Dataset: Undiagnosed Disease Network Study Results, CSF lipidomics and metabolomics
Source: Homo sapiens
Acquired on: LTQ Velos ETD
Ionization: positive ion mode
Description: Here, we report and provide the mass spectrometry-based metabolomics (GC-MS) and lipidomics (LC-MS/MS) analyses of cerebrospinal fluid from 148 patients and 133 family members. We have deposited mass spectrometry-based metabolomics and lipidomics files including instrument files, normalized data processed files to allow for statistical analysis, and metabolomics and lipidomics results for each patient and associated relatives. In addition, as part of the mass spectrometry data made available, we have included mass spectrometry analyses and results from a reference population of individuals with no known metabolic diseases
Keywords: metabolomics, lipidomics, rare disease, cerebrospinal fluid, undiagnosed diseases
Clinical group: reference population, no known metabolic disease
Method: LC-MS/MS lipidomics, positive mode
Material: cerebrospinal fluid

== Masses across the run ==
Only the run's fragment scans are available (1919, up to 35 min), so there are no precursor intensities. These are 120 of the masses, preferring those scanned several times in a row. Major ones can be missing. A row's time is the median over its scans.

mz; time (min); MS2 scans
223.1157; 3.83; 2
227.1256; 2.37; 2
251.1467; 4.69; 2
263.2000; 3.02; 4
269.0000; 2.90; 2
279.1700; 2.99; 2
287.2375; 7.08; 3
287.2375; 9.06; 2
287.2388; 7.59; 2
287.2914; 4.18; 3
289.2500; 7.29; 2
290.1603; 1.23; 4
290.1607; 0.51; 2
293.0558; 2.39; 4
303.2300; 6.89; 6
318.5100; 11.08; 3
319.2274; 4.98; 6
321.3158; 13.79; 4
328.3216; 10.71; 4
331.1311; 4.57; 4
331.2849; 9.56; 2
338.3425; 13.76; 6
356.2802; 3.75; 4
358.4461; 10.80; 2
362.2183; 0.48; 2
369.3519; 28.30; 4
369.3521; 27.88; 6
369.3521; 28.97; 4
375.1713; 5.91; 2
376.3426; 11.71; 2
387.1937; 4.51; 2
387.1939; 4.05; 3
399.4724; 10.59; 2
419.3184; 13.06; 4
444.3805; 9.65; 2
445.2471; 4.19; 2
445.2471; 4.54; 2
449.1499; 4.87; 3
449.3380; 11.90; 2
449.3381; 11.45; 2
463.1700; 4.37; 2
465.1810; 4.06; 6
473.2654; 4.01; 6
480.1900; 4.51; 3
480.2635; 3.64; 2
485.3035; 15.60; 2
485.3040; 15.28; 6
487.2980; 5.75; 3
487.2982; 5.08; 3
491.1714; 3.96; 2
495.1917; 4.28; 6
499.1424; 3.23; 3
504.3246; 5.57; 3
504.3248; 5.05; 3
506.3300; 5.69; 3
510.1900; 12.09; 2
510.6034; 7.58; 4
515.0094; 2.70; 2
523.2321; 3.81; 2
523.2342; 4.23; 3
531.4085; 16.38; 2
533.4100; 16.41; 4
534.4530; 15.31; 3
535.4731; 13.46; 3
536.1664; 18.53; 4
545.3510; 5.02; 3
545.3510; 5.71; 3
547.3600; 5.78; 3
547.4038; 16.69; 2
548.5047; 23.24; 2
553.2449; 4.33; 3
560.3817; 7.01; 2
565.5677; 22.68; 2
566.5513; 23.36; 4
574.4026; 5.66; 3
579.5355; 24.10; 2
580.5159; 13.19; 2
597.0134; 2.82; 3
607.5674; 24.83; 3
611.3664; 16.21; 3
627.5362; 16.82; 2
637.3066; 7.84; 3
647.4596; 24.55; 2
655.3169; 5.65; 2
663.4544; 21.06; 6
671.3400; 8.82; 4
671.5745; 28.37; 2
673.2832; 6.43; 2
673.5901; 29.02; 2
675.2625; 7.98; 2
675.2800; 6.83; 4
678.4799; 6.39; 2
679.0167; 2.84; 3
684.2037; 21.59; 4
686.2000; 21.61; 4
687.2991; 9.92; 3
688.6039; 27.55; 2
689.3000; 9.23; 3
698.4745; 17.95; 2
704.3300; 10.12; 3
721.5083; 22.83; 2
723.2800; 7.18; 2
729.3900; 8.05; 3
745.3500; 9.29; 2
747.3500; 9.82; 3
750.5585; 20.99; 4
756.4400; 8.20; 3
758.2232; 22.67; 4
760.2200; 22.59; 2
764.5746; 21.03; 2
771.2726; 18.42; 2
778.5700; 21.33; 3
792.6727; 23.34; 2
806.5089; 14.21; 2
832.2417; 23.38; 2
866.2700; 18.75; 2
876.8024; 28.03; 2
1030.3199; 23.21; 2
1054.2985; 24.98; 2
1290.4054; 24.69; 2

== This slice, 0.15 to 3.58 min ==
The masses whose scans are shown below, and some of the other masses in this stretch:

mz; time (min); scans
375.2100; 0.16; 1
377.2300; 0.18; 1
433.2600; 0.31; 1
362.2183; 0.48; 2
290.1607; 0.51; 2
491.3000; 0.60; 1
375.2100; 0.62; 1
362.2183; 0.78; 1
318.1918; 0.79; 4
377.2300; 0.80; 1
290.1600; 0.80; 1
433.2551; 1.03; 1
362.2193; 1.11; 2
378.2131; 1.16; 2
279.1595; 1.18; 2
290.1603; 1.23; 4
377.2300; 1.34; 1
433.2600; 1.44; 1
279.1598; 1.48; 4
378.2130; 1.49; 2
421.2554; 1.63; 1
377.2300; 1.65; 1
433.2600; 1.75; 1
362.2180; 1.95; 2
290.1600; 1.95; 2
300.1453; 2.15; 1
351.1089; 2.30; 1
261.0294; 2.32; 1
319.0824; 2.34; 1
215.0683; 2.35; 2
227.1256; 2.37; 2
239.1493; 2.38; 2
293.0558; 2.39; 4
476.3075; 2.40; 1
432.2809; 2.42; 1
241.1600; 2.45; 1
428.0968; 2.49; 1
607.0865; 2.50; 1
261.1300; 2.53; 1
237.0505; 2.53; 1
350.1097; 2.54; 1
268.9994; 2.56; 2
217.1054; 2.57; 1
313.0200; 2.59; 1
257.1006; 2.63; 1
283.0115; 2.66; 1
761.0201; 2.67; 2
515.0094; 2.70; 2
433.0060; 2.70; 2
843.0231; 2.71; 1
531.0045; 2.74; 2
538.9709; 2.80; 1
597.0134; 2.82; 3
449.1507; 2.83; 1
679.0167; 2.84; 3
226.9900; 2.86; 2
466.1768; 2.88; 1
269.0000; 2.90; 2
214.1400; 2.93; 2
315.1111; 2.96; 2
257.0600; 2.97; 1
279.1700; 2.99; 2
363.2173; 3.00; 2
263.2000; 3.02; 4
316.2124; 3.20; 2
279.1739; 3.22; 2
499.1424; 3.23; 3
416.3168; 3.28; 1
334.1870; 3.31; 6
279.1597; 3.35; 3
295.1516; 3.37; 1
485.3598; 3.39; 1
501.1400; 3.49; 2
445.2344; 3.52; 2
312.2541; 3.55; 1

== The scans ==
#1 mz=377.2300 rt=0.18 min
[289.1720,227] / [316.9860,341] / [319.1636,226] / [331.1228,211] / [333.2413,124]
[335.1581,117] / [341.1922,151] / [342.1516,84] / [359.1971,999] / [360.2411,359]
Best ion formula, uncertain: C20H34NaO5+. This scan alone may not settle the call. Much of the strong signal is not assigned to this ion.

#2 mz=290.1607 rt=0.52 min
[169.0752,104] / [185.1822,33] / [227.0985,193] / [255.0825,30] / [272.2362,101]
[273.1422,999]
The ion is C13H24NO6+. This scan alone may not settle the call. Much of the strong signal is not assigned to this ion.

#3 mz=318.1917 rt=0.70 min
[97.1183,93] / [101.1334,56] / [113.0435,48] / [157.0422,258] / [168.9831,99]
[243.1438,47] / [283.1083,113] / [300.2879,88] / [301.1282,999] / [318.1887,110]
The ion is C15H28NO6+. This scan alone may not settle the call. Much of the strong signal is not assigned to this ion.

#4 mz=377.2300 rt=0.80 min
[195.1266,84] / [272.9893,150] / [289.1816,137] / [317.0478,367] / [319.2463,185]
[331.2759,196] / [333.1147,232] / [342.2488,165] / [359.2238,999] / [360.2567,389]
Best ion formula, uncertain: C20H34NaO5+.

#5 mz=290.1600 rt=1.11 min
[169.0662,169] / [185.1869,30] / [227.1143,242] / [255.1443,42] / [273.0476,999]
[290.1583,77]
The ion is C13H24NO6+. This scan alone may not settle the call. Much of the strong signal is not assigned to this ion.

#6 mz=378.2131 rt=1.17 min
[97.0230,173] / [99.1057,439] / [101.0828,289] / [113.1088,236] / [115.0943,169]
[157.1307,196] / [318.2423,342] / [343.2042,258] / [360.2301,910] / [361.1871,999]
Best ion formula, uncertain: C17H32NO8+. This scan alone may not settle the call.

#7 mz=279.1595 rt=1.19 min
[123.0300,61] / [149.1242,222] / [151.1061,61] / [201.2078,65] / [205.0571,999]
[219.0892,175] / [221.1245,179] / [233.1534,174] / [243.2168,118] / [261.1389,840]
Best ion formula, uncertain: C16H23O4+. Much of the strong signal is not assigned to this ion.

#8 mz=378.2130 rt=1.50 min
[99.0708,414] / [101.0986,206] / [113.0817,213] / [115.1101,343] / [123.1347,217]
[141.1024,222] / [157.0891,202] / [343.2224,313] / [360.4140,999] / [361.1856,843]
Best ion formula, uncertain: C17H32NO8+. This scan alone may not settle the call.

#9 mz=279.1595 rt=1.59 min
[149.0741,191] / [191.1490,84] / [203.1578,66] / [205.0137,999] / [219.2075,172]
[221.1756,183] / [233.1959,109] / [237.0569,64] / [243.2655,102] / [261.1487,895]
Best ion formula, uncertain: C16H23O4+. Much of the strong signal is not assigned to this ion.

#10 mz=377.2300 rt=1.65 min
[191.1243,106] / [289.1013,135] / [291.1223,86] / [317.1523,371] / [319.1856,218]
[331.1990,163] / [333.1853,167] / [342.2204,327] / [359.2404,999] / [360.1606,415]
Best ion formula, uncertain: C20H34NaO5+. This scan alone may not settle the call. Much of the strong signal is not assigned to this ion.

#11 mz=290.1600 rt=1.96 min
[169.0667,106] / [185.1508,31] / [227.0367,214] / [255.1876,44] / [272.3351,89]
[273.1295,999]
The ion is C13H24NO6+. This scan alone may not settle the call.

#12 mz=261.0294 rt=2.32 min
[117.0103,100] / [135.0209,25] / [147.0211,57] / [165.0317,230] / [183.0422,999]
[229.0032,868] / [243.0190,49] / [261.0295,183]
Reads as metal adduct ion. Confidence 0.72.

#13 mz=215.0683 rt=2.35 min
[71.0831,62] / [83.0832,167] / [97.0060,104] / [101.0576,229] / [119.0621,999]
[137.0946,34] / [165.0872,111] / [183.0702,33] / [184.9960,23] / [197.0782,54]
Best ion formula, uncertain: C11H12NaO3+. This scan alone may not settle the call. Much of the strong signal is not assigned to this ion.

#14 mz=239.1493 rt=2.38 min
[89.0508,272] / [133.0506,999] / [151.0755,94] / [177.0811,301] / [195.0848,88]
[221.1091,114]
The ion is C10H23O6+. This scan alone may not settle the call. Much of the strong signal is not assigned to this ion.

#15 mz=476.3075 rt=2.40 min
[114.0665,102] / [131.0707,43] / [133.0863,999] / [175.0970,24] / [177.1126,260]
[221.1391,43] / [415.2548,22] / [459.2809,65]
Likely decaethylene glycol, OCCOCCOCCOCCOCCOCCOCCOCCOCCOCCO (C20H42O11, [M+NH4]+). Confidence 0.86. Class: Organooxygen compounds.
Possible structures for C20H42O11 [M+NH4]+ (probability): decaethylene glycol, OCCOCCOCCOCCOCCOCCOCCOCCOCCOCCO: 86%; not listed: 14%
Peak formulas, by exact mass: 459.2809 C20H43O11+; 221.1391 C10H21O5+ (piece *CCOCCOCCOCCOCCO); 177.1126 C8H17O4+ (piece *CCOCCOCCOCCO); 133.0863 C6H13O3+ (piece *CCOCCOCCO); 131.0707 C6H11O3+

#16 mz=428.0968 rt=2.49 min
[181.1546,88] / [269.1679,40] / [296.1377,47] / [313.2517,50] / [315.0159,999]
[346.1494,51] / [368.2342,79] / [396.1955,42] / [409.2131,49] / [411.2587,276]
Best ion formula, uncertain: C21H23BrN3O2+. This scan alone may not settle the call.

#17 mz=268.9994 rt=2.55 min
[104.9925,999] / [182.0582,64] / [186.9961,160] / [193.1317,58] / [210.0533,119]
Reads as salt cluster ion (C6H9O6Na4+). This scan alone may not settle the call. Confidence 0.94.

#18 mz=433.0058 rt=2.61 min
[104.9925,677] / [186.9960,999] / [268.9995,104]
Reads as salt cluster ion (C10H15O10Na6+). Confidence 0.87.

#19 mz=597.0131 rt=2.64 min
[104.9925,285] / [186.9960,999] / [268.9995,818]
Reads as salt cluster ion (C14H21O14Na8+). Confidence 0.94.

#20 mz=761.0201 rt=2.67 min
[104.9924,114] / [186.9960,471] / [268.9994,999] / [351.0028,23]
Reads as salt cluster ion (C18H27O18Na10+). Confidence 0.85.

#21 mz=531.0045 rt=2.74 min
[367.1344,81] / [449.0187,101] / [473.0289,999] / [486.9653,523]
Reads as inorganic or metal-containing ion. This scan alone may not settle the call. Confidence 0.72.

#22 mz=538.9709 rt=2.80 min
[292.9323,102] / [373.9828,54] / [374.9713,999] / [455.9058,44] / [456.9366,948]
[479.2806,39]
Reads as inorganic or metal-containing ion. This scan alone may not settle the call. Confidence 0.78.

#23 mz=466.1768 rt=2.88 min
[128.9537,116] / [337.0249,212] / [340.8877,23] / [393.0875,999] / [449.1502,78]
Formula candidates: C28H24N3O4+ 0.86. Under C28H24N3O4+: peaks explained: 449.1502 C28H21N2O4+, 393.0875 C24H13N2O4+. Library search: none.

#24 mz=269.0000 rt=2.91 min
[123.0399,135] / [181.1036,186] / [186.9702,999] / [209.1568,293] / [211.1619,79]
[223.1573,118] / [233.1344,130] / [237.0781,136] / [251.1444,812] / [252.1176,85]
Reads as salt cluster ion (C6H9O6Na4+). This scan alone may not settle the call. Confidence 0.82.

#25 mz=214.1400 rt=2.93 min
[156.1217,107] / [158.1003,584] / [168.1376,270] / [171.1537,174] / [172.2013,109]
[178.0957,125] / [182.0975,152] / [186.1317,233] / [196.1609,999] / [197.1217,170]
Formula: undetermined. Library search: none.

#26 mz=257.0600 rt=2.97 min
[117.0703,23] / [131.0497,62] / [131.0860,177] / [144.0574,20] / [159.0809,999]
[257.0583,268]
Best ion formula, uncertain: C11H14O5P+. Confidence 0.57.
Peak formulas, by exact mass: 257.0583 precursor; 159.0809 C11H11O+; 131.0860 C10H11+; 131.0497 C9H7O+

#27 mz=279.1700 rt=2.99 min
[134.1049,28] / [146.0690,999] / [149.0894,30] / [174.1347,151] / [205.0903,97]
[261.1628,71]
Formula candidates: C15H23N2O3+ 0.69. The first would be C15H22N2O3 as [M+H]+. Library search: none.

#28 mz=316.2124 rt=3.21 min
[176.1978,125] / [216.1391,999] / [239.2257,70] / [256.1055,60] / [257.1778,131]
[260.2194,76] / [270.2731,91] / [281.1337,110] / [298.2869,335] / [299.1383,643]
Best ion formula, uncertain: C16H30NO5+.

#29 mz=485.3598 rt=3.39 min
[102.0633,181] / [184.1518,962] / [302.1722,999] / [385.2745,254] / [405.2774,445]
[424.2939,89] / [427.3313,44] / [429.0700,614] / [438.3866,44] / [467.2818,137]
The ion is C26H49N2O6+. This scan alone may not settle the call.

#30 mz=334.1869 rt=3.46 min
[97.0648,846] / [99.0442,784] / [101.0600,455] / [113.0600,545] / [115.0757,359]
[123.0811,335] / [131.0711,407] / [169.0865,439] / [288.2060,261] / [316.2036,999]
Likely formula C15H24O7 ([M+NH4]+, ion C15H28NO7+). This scan alone may not settle the call. Confidence 0.75.
Peak formulas, by exact mass: 169.0865 C9H13O3+; 131.0711 C6H11O3+; 123.0811 C8H11O+; 115.0757 C6H11O2+; 113.0600 C6H9O2+; 101.0600 C5H9O2+; 99.0442 C5H7O2+; 97.0648 C6H9O+

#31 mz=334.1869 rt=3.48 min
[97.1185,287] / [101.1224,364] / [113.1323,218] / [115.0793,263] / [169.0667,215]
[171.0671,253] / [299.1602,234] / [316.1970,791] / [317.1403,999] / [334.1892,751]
Small ions: 171.0671 C9H7N4+, 113.1323 C8H17+. Formula: undetermined. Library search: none.

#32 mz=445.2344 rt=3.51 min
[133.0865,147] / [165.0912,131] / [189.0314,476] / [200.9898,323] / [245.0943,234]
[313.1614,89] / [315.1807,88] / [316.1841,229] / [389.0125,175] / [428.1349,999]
Small ions: 133.0865 C6H13O3+. Formula: undetermined. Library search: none.

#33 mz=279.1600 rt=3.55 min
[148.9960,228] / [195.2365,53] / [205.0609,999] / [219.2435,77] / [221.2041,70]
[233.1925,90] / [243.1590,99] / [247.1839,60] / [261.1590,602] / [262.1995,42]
The ion is C16H23O4+. This scan alone may not settle the call. Much of the strong signal is not assigned to this ion.

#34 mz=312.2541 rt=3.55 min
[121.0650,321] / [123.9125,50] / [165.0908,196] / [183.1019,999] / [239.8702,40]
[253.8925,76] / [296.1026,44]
Tentatively NP-40, CC(C)(C)CC(C)(C)c1ccc(OCCOCCO)cc1 or a related isomer (C18H30O3, [M+NH4]+). Confidence 0.51.
Possible structures for C18H30O3 [M+NH4]+ (probability): NP-40, CC(C)(C)CC(C)(C)c1ccc(OCCOCCO)cc1: 44%; not listed: 56%
Peak formulas, by exact mass: 183.1019 C10H15O3+; 165.0908 C10H13O2+; 121.0650 C8H9O+

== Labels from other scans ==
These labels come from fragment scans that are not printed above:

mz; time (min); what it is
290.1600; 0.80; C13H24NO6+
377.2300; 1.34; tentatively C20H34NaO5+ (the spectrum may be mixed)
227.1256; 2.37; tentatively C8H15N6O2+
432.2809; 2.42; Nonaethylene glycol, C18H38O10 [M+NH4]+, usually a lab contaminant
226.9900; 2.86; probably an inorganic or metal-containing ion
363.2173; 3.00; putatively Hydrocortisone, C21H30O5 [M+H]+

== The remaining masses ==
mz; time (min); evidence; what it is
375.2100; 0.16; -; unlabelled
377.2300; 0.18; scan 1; tentatively C20H34NaO5+ (the spectrum may be mixed)
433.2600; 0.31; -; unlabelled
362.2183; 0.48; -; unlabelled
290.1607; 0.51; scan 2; probably C13H24NO6+ (the spectrum may be mixed)
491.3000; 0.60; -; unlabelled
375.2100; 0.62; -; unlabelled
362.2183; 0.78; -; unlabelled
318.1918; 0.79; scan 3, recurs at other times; probably C15H28NO6+ (the spectrum may be mixed) (perhaps background, or a peak's tail)
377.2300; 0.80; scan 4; tentatively C20H34NaO5+
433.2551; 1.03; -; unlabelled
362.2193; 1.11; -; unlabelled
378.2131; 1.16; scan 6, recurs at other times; tentatively C17H32NO8+ (perhaps background, or a peak's tail)
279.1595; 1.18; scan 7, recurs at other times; tentatively C16H23O4+ (the spectrum may be mixed) (perhaps background, or a peak's tail)
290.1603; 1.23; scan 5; probably C13H24NO6+ (the spectrum may be mixed)
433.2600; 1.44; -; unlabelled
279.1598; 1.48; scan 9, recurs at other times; tentatively C16H23O4+ (the spectrum may be mixed) (perhaps background, or a peak's tail)
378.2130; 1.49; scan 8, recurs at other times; tentatively C17H32NO8+ (perhaps background, or a peak's tail)
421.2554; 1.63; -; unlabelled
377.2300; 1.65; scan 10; tentatively C20H34NaO5+ (the spectrum may be mixed)
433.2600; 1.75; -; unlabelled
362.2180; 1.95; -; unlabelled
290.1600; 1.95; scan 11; probably C13H24NO6+
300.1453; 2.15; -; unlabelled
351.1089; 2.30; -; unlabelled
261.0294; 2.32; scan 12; probably a metal adduct ion
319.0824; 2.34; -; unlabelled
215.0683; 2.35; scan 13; tentatively C11H12NaO3+ (the spectrum may be mixed)
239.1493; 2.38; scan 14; probably C10H23O6+ (the spectrum may be mixed)
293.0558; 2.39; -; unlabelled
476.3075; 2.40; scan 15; likely decaethylene glycol, C20H42O11 [M+NH4]+, usually a lab contaminant
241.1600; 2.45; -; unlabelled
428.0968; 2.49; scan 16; tentatively C21H23BrN3O2+
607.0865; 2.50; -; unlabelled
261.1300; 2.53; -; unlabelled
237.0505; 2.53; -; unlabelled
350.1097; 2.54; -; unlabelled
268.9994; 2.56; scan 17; probably a salt cluster ion
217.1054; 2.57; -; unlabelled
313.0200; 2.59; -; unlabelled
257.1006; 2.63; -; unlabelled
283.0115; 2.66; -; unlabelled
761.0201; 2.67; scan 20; probably a salt cluster ion
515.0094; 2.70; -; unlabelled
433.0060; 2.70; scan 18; probably a salt cluster ion
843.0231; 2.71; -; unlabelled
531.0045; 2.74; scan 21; probably an inorganic or metal-containing ion
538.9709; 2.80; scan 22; probably an inorganic or metal-containing ion
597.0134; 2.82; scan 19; probably a salt cluster ion
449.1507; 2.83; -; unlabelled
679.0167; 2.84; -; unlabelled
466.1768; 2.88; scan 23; unlabelled
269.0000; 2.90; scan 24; probably a salt cluster ion
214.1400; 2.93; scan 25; unlabelled
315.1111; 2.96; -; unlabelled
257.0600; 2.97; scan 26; tentatively C11H14O5P+
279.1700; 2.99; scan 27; unlabelled
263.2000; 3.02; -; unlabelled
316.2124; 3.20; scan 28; tentatively C16H30NO5+
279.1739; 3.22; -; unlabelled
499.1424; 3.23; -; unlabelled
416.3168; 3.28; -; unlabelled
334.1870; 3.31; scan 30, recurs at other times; probably C15H24O7 [M+NH4]+ (perhaps background, or a peak's tail)
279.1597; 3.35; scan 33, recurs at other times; probably C16H23O4+ (the spectrum may be mixed) (perhaps background, or a peak's tail)
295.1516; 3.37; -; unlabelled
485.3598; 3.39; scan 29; probably C26H49N2O6+
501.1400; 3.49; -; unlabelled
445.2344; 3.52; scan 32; unlabelled
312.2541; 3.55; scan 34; tentatively NP-40 or an isomer, C18H30O3 [M+NH4]+, usually a lab contaminant